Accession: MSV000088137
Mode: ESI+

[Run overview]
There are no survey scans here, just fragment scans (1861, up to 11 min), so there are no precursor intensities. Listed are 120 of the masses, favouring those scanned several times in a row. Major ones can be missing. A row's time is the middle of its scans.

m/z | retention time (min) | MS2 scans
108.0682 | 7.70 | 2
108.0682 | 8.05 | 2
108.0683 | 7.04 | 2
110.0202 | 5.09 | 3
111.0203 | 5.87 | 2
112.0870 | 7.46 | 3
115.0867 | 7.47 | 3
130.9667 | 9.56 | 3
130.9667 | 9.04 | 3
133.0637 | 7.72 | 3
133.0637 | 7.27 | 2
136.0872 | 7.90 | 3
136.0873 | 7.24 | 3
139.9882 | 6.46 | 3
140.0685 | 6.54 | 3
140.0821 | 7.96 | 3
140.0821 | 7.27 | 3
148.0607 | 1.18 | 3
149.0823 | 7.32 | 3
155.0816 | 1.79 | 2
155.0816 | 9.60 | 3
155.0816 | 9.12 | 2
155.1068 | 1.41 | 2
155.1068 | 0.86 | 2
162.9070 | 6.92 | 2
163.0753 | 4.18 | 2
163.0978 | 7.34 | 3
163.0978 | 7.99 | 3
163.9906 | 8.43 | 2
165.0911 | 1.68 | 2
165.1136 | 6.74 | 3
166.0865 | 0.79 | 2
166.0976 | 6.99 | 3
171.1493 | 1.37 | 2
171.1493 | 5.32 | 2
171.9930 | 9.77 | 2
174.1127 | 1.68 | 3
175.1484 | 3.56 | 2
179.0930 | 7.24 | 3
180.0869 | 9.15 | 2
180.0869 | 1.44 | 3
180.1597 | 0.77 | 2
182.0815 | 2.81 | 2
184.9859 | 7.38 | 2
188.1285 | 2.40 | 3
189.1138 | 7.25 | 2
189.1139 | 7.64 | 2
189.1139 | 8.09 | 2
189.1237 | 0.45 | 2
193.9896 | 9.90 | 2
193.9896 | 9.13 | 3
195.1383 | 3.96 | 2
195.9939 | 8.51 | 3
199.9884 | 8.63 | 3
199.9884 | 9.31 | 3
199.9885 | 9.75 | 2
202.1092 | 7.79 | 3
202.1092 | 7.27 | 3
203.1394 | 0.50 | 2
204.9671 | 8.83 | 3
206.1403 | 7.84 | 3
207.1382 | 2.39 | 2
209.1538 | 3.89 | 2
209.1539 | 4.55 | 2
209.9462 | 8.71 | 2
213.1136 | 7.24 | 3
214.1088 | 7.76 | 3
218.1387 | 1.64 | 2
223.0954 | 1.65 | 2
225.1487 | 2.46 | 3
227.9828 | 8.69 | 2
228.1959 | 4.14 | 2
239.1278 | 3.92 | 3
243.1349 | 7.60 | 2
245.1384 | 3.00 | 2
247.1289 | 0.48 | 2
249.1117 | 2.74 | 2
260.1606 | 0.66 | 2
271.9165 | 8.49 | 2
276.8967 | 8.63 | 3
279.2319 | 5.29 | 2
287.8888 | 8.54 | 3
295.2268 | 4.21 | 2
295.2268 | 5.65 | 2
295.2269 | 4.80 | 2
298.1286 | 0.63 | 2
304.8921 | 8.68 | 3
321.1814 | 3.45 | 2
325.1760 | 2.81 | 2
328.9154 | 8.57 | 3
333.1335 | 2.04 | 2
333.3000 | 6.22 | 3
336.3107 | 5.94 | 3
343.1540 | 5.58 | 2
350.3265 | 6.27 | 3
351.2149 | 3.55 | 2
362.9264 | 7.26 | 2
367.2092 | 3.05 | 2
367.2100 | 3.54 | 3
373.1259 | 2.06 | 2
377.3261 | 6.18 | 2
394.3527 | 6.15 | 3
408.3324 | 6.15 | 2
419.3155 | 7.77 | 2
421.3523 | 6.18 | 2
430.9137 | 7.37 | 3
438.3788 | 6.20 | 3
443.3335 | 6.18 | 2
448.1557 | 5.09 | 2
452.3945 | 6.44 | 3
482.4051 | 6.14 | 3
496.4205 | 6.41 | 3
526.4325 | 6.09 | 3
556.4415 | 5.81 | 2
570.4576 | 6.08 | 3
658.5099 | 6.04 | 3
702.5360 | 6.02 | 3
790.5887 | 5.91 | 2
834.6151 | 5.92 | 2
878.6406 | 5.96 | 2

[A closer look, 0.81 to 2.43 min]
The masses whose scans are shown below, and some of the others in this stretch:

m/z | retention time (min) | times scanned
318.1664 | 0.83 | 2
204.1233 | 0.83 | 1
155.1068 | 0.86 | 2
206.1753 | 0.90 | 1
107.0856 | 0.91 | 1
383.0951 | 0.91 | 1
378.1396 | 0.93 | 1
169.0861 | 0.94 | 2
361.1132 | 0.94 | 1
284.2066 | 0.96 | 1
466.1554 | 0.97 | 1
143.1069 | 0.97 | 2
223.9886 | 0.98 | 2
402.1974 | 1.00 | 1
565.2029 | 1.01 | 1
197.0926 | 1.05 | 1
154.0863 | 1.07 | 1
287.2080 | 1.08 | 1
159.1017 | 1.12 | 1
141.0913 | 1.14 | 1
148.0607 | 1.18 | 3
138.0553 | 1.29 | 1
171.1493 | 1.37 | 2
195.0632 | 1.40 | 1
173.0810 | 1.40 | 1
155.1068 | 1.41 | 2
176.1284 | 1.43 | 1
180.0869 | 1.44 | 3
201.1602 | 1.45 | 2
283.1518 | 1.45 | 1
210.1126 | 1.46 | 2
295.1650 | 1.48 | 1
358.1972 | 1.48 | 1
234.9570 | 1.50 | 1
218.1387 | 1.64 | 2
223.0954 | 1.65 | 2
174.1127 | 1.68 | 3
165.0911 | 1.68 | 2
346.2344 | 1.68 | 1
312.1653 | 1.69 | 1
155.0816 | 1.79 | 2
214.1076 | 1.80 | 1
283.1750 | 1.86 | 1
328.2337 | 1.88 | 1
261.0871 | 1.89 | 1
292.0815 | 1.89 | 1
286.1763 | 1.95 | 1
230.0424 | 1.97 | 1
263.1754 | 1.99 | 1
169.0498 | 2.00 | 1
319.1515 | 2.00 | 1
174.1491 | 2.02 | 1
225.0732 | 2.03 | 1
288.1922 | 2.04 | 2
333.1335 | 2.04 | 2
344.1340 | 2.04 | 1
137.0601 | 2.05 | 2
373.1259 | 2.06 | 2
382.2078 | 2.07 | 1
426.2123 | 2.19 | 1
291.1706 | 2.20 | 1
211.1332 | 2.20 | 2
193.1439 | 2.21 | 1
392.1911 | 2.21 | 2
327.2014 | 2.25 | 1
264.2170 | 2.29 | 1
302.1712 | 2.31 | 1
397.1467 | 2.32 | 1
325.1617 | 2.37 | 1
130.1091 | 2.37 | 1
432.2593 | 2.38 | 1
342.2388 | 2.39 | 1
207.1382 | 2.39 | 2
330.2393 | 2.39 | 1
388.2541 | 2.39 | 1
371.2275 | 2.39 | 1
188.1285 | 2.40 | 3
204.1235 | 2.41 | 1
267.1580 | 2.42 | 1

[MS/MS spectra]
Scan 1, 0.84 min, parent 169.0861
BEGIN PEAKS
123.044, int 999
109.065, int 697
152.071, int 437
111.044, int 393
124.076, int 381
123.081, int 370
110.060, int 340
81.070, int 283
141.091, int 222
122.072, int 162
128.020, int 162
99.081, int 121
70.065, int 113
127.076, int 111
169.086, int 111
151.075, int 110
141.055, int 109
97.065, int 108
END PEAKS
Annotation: Mass differences fit CO to 141.091, CH2O2 to 123.081, C2H6O to 123.044, C2H4O2 to 109.065. Low-mass fragments fit 141.091 C8H13O2+, 141.055 C7H9O3+, 127.076 C7H11O2+, 124.076 C7H10NO+, 123.081 C8H11O+, 123.044 C7H7O2+, 122.072 C6H8N3+, 111.044 C6H7O2+, 110.060 C6H8NO+, 109.065 C7H9O+, 99.081 C6H11O+, 97.065 C6H9O+, 81.070 C6H9+. No confident formula. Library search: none.

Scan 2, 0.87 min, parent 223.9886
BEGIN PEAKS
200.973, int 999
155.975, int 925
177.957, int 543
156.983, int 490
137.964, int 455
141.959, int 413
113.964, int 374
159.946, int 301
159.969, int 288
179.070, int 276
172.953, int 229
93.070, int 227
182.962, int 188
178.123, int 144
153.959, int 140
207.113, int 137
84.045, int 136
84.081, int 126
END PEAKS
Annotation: Reads as inorganic or metal-containing ion.

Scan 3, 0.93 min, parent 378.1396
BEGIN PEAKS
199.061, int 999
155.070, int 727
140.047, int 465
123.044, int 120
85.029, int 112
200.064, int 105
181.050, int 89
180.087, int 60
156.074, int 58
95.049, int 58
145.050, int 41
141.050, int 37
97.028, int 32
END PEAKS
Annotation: Glucosyringic acid, COc1cc(C(=O)O)cc(OC)c1OC1OC(CO)C(O)C(O)C1O or a close isomer (C15H20O10, [M+NH4]+). Likely class: Tannins.
Structure candidates for C15H20O10 [M+NH4]+, most likely first: 0.40 Glucosyringic acid, COc1cc(C(=O)O)cc(OC)c1OC1OC(CO)C(O)C(O)C1O; 0.12 Benzoic acid + 1O, 2MeO, O-Hex, COc1cc(C(=O)OC2OC(CO)C(O)C(O)C2O)cc(OC)c1O; 0.48 something else
Fragment ions: 85.029 C4H5O2+; 95.049 C6H7O+; 123.044 C7H7O2+; 140.047 C7H8O3+•; 145.050 C6H9O4+; 155.070 C8H11O3+; 180.087 C6H14NO5+; 181.050 C9H9O4+; 199.061 C9H11O5+

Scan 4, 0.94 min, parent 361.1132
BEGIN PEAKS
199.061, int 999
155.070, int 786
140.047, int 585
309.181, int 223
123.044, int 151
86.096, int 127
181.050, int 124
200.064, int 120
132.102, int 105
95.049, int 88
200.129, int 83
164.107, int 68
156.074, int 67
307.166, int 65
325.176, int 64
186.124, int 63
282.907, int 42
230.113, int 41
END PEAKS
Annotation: Appears at about the same time as scan 3, and together they fit one molecule, C15H20O10, as [M+NH4]+ there and [M+H]+ here. Without that clue: Mass differences fit C6H10O5 to 199.061, C6H12O6 to 181.050. Low-mass fragments fit 164.107 C10H14NO+, 155.070 C8H11O3+, 132.102 C6H14NO2+, 123.044 C7H7O2+, 95.049 C6H7O+, 86.096 C5H12N+. No confident formula. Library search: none.

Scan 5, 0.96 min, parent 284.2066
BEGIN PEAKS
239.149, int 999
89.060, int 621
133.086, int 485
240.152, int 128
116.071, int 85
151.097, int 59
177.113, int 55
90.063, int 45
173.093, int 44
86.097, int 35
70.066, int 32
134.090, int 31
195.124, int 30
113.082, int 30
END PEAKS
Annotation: Tentatively 3,6,9,12,15-Pentaoxaheptadecan-1-ol, CCOCCOCCOCCOCCOCCO (C12H26O6, [M+NH4]+). Likely class: Organooxygen compounds.
Structure candidates for C12H26O6 [M+NH4]+, most likely first: 0.54 3,6,9,12,15-Pentaoxaheptadecan-1-ol, CCOCCOCCOCCOCCOCCO; 0.46 something else
Fragment ions: 89.060 C4H9O2+; 133.086 C6H13O3+; 151.097 C6H15O4+; 239.149 C10H23O6+ loss of C2H7N

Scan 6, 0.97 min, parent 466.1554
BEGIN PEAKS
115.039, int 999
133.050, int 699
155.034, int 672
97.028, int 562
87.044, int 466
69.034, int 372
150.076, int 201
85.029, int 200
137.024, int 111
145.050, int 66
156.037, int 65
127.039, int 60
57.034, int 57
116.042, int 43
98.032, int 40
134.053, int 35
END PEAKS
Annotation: Ion formula C18H28NO13+; adduct and structure open.
Fragment ions: 57.034 C3H5O+; 69.034 C4H5O+; 85.029 C4H5O2+; 87.044 C4H7O2+; 97.028 C5H5O2+; 115.039 C5H7O3+; 127.039 C6H7O3+; 133.050 C5H9O4+; 137.024 C7H5O3+; 145.050 C6H9O4+; 150.076 C5H12NO4+; 155.034 C7H7O4+

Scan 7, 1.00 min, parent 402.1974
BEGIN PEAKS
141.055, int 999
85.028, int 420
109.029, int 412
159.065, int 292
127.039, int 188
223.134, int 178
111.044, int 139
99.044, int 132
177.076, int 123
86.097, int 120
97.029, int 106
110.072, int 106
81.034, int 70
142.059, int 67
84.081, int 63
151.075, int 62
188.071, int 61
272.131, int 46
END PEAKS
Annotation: C15H32NO11+; most likely C15H28O11 as [M+NH4]+. No structure assigned. Likely class: Organooxygen compounds.
Fragment ions: 81.034 C5H5O+; 85.028 C4H5O2+; 97.029 C5H5O2+; 99.044 C5H7O2+; 109.029 C6H5O2+; 111.044 C6H7O2+; 127.039 C6H7O3+; 141.055 C7H9O3+; 151.075 C9H11O2+; 159.065 C7H11O4+; 177.076 C7H13O5+; 188.071 C11H10NO2+; 223.134 C13H19O3+

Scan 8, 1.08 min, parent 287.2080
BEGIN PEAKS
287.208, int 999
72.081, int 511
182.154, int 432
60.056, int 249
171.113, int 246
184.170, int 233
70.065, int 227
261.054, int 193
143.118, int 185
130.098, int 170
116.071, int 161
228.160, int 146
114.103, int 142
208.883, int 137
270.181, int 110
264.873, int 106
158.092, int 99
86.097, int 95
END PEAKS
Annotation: Best ion formula, uncertain: C13H27N4O3+.
Fragment ions: 70.065 C4H8N+; 72.081 C4H10N+; 86.097 C5H12N+; 114.103 C5H12N3+; 116.071 C5H10NO2+; 130.098 C5H12N3O+; 143.118 C7H15N2O+; 158.092 C6H12N3O2+; 171.113 C8H15N2O2+; 182.154 C11H20NO+; 184.170 C11H22NO+; 228.160 C12H22NO3+ loss of CH5N3; 270.181 C13H24N3O3+ loss of NH3; 287.208 precursor

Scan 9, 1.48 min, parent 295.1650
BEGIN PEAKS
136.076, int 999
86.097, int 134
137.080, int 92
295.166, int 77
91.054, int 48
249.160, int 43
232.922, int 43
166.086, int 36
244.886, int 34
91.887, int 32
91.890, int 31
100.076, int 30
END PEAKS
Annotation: Formula C15H22N2O4, ion [M+H]+. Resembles H-Tyr-Ile-OH (CCC(C)C(NC(=O)C(N)Cc1ccc(O)cc1)C(=O)O) but not peak for peak; possibly an isomer. The spectrum does not separate it from H-Tyr-Leu-OH (CC(C)CC(NC(=O)C(N)Cc1ccc(O)cc1)C(=O)O). (Organic acids and derivatives > Carboxylic acids and derivatives).
Fragment ions: 86.097 C5H12N+; 91.054 C7H7+; 136.076 C8H10NO+; 249.160 C14H21N2O2+ loss of CH2O2; 295.166 precursor

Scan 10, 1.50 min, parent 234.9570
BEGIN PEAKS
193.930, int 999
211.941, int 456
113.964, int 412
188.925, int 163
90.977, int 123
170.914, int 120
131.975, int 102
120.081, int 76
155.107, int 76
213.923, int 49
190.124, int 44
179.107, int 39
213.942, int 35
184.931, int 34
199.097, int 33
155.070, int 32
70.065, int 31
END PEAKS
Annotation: Reads as inorganic or metal-containing ion.

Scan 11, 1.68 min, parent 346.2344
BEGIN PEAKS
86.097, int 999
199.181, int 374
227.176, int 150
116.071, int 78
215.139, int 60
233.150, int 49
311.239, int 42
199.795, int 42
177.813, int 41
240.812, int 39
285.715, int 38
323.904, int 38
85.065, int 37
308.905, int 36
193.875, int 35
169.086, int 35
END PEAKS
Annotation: C16H32N3O5+; most likely C16H31N3O5 as [M+H]+. No structure assigned. Likely class: Polypeptides.
Fragment ions: 86.097 C5H12N+; 116.071 C5H10NO2+; 199.181 C11H23N2O+; 215.139 C10H19N2O3+; 227.176 C12H23N2O2+; 233.150 C10H21N2O4+

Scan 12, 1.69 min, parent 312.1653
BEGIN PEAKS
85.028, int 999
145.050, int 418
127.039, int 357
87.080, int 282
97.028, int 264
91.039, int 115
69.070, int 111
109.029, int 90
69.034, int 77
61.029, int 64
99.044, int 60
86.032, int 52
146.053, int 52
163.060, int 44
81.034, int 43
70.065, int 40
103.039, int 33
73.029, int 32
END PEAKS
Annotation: C12H26NO8+; most likely C12H22O8 as [M+NH4]+. No structure assigned.
Fragment ions: 61.029 C2H5O2+; 69.034 C4H5O+; 69.070 C5H9+; 81.034 C5H5O+; 85.028 C4H5O2+; 87.080 C5H11O+; 91.039 C3H7O3+; 97.028 C5H5O2+; 99.044 C5H7O2+; 109.029 C6H5O2+; 127.039 C6H7O3+; 145.050 C6H9O4+; 163.060 C6H11O5+

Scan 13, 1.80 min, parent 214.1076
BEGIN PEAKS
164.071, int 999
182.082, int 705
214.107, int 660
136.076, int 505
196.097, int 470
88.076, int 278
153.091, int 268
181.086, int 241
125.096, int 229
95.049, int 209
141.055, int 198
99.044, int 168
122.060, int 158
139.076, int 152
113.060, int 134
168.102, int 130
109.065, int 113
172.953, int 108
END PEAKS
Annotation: Ion formula C10H16NO4+; adduct and structure open.
Fragment ions: 88.076 C4H10NO+; 95.049 C6H7O+; 99.044 C5H7O2+; 109.065 C7H9O+; 113.060 C6H9O2+; 122.060 C7H8NO+ loss of C3H8O3; 125.096 C8H13O+ loss of C2H3NO3; 136.076 C8H10NO+ loss of C2H6O3; 139.076 C8H11O2+ loss of C2H5NO2; 141.055 C7H9O3+ loss of C3H7NO; 153.091 C9H13O2+ loss of CH3NO2; 164.071 C9H10NO2+; 168.102 C9H14NO2+ loss of CH2O2; 182.082 C9H12NO3+ loss of CH4O; 196.097 C10H14NO3+ loss of H2O; 214.107 precursor

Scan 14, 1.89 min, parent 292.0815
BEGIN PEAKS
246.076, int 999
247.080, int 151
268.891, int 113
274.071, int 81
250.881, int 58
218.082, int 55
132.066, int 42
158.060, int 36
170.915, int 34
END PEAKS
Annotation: C14H14NO6+; most likely C14H13NO6 as [M+H]+. No structure assigned. This scan alone may not settle the call.
Fragment ions: 218.082 C12H12NO3+ loss of C2H2O3; 246.076 C13H12NO4+ loss of CH2O2; 274.071 C14H12NO5+ loss of H2O

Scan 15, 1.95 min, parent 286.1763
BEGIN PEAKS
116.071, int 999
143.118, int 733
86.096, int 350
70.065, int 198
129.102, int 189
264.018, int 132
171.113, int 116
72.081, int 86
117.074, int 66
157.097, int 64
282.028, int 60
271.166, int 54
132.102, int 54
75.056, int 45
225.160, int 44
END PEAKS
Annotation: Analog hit: Leucylproline | CC(C)CC(N)C(=O)N1CCCC1C(=O)O | [M+H]+ | delta +57.0215 | +C2H3NO. Likely C13H23N3O4, observed as [M+H]+. Treat the relationship as a lead only.
Fragment ions: 70.065 C4H8N+; 72.081 C4H10N+; 86.096 C5H12N+; 116.071 C5H10NO2+; 129.102 C6H13N2O+; 132.102 C6H14NO2+; 143.118 C7H15N2O+

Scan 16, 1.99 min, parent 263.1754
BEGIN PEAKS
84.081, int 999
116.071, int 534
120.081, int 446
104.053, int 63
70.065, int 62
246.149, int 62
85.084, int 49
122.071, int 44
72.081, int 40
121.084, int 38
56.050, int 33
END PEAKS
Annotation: Ion formula C15H23N2O2+; adduct and structure open.
Fragment ions: 70.065 C4H8N+; 84.081 C5H10N+; 116.071 C5H10NO2+; 120.081 C8H10N+; 246.149 C15H20NO2+ loss of NH3

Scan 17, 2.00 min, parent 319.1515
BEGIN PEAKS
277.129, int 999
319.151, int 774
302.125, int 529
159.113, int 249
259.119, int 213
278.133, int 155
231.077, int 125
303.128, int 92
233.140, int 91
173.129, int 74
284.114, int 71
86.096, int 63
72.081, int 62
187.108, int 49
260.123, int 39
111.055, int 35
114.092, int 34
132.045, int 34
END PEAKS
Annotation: Best ion formula, uncertain: C14H19N6O3+.
Fragment ions: 72.081 C4H10N+; 86.096 C5H12N+; 159.113 C7H15N2O2+; 187.108 C8H15N2O3+; 231.077 C12H11N2O3+ loss of C2H8N4; 233.140 C12H17N4O+ loss of C2H2N2O2; 259.119 C13H15N4O2+ loss of CH4N2O; 277.129 C13H17N4O3+ loss of CH2N2; 284.114 C14H14N5O2+ loss of H2O + NH3; 302.125 C14H16N5O3+ loss of NH3; 319.151 precursor

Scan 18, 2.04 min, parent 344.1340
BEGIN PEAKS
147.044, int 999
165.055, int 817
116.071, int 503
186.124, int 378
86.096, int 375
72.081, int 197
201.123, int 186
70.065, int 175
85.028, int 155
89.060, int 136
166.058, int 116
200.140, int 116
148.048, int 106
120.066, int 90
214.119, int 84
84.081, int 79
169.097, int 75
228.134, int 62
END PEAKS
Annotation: Ion formula C15H22NO8+; adduct and structure open.
Fragment ions: 85.028 C4H5O2+; 89.060 C4H9O2+; 147.044 C9H7O2+; 165.055 C9H9O3+

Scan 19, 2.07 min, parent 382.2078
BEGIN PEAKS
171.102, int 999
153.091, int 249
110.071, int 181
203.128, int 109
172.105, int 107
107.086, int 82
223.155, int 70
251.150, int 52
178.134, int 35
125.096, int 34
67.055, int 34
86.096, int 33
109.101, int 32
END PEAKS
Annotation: C16H32NO9+; most likely C16H28O9 as [M+NH4]+. No structure assigned.
Fragment ions: 107.086 C8H11+; 153.091 C9H13O2+; 171.102 C9H15O3+; 203.128 C10H19O4+; 223.155 C10H23O5+; 251.150 C11H23O6+

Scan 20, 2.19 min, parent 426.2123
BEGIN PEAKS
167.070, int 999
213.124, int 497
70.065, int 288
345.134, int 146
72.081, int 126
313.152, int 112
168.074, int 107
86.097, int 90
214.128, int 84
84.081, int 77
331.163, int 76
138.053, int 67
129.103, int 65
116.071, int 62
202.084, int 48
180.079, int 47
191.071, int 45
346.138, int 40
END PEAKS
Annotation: Ion formula C21H32NO8+; adduct and structure open.
Fragment ions: 167.070 C9H11O3+; 191.071 C11H11O3+; 313.152 C15H23NO6+•; 345.134 C19H21O6+

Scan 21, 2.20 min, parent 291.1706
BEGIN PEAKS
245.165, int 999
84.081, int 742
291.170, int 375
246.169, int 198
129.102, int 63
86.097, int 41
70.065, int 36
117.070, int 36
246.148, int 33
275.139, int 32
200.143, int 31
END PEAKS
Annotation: C16H23N2O3+; most likely C16H22N2O3 as [M+H]+. No structure assigned. Likely class: Carboxylic acids and derivatives.
Structure candidates for C16H22N2O3 [M+H]+, most likely first: 0.15 O=C(O)C(CCc1ccccc1)NC1CCCCNC1=O (in silico); 0.85 something else
Fragment ions: 84.081 C5H10N+; 86.097 C5H12N+; 129.102 C6H13N2O+; 245.165 C15H21N2O+ loss of CH2O2; 291.170 precursor

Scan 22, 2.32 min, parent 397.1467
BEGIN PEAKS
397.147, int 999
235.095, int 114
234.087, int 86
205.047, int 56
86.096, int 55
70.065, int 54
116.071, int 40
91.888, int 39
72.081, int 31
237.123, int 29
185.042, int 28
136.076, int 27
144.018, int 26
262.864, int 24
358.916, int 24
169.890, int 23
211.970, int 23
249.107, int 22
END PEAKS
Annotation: Mass differences fit C6H10O5 to 235.095. Low-mass fragments fit 136.076 C8H10NO+, 116.071 C5H10NO2+, 86.096 C5H12N+, 72.081 C4H10N+, 70.065 C4H8N+. No confident formula. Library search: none.

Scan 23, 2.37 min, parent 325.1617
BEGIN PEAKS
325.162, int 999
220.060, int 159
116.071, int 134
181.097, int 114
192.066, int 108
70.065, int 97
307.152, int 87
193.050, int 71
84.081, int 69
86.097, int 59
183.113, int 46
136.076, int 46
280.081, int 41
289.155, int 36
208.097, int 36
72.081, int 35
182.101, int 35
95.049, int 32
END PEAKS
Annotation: Mass differences fit H2O to 307.152. Low-mass fragments fit 116.071 C5H10NO2+, 95.049 C6H7O+, 86.097 C5H12N+, 84.081 C5H10N+, 72.081 C4H10N+, 70.065 C4H8N+. No confident formula. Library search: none.

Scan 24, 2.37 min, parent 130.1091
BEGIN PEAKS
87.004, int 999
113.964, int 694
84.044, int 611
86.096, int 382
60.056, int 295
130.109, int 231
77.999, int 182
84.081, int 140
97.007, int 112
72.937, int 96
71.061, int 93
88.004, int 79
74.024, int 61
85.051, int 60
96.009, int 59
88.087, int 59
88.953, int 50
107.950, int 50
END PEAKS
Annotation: C4H12N5+; most likely C4H11N5 as [M+H]+. No structure assigned. Much of the strong signal is not assigned to this ion.

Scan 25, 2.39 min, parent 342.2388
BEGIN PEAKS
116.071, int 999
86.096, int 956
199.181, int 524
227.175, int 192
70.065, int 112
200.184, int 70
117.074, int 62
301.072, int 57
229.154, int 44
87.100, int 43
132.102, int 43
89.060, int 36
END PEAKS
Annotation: Tentatively Ile-Ile-Pro, CCC(C)C(N)C(=O)NC(C(=O)N1CCCC1C(=O)O)C(C)CC or a related isomer (C17H31N3O4, [M+H]+). Likely class: Carboxylic acids and derivatives.
Structure candidates for C17H31N3O4 [M+H]+, most likely first: 0.25 Ile-Ile-Pro, CCC(C)C(N)C(=O)NC(C(=O)N1CCCC1C(=O)O)C(C)CC; 0.08 Ile-Leu-Pro, CCC(C)C(N)C(=O)NC(CC(C)C)C(=O)N1CCCC1C(=O)O; 0.05 Leu-Ile-Pro, CCC(C)C(NC(=O)C(N)CC(C)C)C(=O)N1CCCC1C(=O)O; 0.05 Leu-Leu-Pro, CC(C)CC(N)C(=O)NC(CC(C)C)C(=O)N1CCCC1C(=O)O; 0.57 something else
Fragment ions: 70.065 C4H8N+; 86.096 C5H12N+; 116.071 C5H10NO2+; 132.102 C6H14NO2+; 199.181 C11H23N2O+; 227.175 C12H23N2O2+; 229.154 C11H21N2O3+

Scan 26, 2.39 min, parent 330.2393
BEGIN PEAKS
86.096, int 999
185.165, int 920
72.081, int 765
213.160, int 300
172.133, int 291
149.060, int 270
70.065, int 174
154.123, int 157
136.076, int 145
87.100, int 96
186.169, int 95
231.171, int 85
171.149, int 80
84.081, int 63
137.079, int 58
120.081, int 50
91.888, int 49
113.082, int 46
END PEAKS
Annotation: C16H32N3O4+; most likely C16H31N3O4 as [M+H]+. No structure assigned.
Structure candidates for C16H31N3O4 [M+H]+, most likely first: 0.11 Leu-Val-Val, CC(C)CC(N)C(=O)NC(C(=O)NC(C(=O)O)C(C)C)C(C)C; 0.05 Ile-Val-Val, CCC(C)C(N)C(=O)NC(C(=O)NC(C(=O)O)C(C)C)C(C)C; 0.05 Val-Ile-Val, CCC(C)C(NC(=O)C(N)C(C)C)C(=O)NC(C(=O)O)C(C)C; 0.03 Val-Leu-Val, CC(C)CC(NC(=O)C(N)C(C)C)C(=O)NC(C(=O)O)C(C)C; 0.76 something else
Fragment ions: 70.065 C4H8N+; 72.081 C4H10N+; 84.081 C5H10N+; 86.096 C5H12N+; 120.081 C8H10N+; 136.076 C8H10NO+; 149.060 C9H9O2+; 154.123 C9H16NO+; 171.149 C9H19N2O+; 172.133 C9H18NO2+; 185.165 C10H21N2O+; 213.160 C11H21N2O2+; 231.171 C11H23N2O3+ loss of C5H9NO

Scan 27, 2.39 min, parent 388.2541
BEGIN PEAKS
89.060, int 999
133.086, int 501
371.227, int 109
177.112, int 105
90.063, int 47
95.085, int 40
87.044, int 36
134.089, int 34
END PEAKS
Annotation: [M+NH4]+ of C16H34O9, probably Octaethylene glycol, OCCOCCOCCOCCOCCOCCOCCOCCO.
Structure candidates for C16H34O9 [M+NH4]+, most likely first: 0.90 Octaethylene glycol, OCCOCCOCCOCCOCCOCCOCCOCCO; 0.10 something else
Fragment ions: 89.060 C4H9O2+ (*CCOCCO); 95.085 C7H11+; 133.086 C6H13O3+ (*CCOCCOCCO); 177.112 C8H17O4+ (*CCOCCOCCOCCO); 371.227 C16H35O9+ loss of NH3

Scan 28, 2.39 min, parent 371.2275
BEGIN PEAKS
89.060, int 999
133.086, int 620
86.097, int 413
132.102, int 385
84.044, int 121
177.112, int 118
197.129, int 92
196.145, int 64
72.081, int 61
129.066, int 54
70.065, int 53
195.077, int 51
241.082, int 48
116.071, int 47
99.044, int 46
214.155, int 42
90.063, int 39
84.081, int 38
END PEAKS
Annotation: Elutes with scan 27, and the two masses fit one molecule, C16H34O9, as [M+NH4]+ there and [M+H]+ here. Without that clue: Low-mass fragments fit 133.086 C6H13O3+, 132.102 C6H14NO2+, 129.066 C5H9N2O2+, 89.060 C4H9O2+, 86.097 C5H12N+, 84.044 C4H6NO+, 72.081 C4H10N+, 70.065 C4H8N+. No confident formula. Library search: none.

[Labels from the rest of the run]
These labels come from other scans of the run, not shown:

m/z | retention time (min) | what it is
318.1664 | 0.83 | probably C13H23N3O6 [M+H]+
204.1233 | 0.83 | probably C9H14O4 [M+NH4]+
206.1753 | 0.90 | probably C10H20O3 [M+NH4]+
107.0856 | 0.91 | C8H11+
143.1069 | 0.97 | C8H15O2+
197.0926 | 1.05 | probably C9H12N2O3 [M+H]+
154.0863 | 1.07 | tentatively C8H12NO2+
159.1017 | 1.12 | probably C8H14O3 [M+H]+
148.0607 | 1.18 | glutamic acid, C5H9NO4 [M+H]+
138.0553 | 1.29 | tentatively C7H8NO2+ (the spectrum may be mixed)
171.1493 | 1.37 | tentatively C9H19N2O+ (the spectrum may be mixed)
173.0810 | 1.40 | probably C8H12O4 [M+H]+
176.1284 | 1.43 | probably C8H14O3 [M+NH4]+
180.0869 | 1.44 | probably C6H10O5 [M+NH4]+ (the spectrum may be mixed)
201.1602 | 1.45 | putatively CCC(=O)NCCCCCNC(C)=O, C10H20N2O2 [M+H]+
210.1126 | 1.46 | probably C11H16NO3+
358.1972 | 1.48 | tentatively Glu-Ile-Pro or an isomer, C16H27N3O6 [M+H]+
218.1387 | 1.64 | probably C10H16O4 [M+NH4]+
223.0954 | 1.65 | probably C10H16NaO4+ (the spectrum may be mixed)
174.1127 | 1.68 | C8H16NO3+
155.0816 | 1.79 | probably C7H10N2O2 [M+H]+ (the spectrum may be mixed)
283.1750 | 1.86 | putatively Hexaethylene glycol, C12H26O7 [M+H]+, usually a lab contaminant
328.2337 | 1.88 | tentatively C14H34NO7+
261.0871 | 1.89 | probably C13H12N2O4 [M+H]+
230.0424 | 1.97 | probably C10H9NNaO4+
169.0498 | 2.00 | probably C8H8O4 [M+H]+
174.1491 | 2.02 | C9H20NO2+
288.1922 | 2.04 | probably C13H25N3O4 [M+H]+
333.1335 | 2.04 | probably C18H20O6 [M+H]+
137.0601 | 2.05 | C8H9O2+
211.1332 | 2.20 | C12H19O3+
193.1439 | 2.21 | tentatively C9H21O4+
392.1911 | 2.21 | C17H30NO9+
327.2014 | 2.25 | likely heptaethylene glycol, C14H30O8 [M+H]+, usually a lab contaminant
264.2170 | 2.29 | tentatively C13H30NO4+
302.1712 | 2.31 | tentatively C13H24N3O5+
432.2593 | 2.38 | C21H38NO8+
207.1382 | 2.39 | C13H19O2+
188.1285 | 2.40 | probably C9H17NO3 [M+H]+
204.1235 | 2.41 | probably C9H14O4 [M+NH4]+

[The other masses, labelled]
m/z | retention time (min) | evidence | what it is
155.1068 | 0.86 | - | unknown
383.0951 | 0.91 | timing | probably [M+Na]+ of the molecule that gives 378.1396 (Glucosyringic acid or an isomer)
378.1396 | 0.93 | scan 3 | Glucosyringic acid or an isomer, C15H20O10 [M+NH4]+
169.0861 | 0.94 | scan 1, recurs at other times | unknown (perhaps background, or a peak's tail)
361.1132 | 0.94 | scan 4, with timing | probably [M+H]+ of the molecule that gives 378.1396 (Glucosyringic acid or an isomer)
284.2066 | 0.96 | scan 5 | tentatively 3,6,9,12,15-Pentaoxaheptadecan-1-ol, C12H26O6 [M+NH4]+, usually a lab contaminant
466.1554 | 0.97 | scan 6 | C18H28NO13+
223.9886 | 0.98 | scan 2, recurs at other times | probably an inorganic or metal-containing ion (perhaps background, or a peak's tail)
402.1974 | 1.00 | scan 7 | probably C15H28O11 [M+NH4]+
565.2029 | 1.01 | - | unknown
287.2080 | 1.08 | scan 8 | tentatively C13H27N4O3+
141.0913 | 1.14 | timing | probably [M+H-H2O]+ of the molecule that gives 159.1017 (C8H14O3)
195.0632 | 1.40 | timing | probably [M+Na]+ of the molecule that gives 173.0810 (C8H12O4)
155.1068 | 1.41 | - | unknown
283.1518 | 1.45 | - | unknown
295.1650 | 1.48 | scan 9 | tentatively H-Tyr-Ile-OH or an isomer, C15H22N2O4 [M+H]+
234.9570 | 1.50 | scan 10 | probably an inorganic or metal-containing ion
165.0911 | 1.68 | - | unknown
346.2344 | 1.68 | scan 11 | probably C16H31N3O5 [M+H]+
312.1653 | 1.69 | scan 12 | probably C12H22O8 [M+NH4]+
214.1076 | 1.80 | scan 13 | C10H16NO4+
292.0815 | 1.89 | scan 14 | probably C14H13NO6 [M+H]+
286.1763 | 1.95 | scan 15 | probably C13H23N3O4 [M+H]+
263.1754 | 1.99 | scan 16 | C15H23N2O2+
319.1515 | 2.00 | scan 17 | tentatively C14H19N6O3+
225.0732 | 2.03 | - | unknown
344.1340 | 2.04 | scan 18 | C15H22NO8+
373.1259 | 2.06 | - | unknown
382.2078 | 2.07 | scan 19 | probably C16H28O9 [M+NH4]+
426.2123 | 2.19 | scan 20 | C21H32NO8+
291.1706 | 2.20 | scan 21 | probably C16H22N2O3 [M+H]+
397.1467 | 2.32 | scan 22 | unknown
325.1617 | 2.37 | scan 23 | unknown
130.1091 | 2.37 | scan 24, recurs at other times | probably C4H11N5 [M+H]+ (the spectrum may be mixed) (perhaps background, or a peak's tail)
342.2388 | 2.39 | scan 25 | tentatively Ile-Ile-Pro or an isomer, C17H31N3O4 [M+H]+
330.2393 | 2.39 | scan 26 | probably C16H31N3O4 [M+H]+
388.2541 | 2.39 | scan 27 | likely Octaethylene glycol, C16H34O9 [M+NH4]+, usually a lab contaminant
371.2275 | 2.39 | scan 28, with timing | probably [M+H]+ of the molecule that gives 388.2541 (likely Octaethylene glycol), usually a lab contaminant
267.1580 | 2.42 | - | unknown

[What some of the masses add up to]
- At 0.93 min, 3 masses probably come from one molecule, Glucosyringic acid or an isomer (C15H20O10): 378.1396 [M+NH4]+, 361.1132 [M+H]+ and 383.0951 [M+Na]+.
- At 1.12 min, 2 masses probably come from one molecule, C8H14O3: 159.1017 [M+H]+ and 141.0913 [M+H-H2O]+.
- At 1.40 min, 2 masses probably come from one molecule, C8H12O4: 173.0810 [M+H]+ and 195.0632 [M+Na]+.
- At 2.39 min, 2 masses probably come from one molecule, likely Octaethylene glycol (C16H34O9), usually a lab contaminant: 388.2541 [M+NH4]+ and 371.2275 [M+H]+.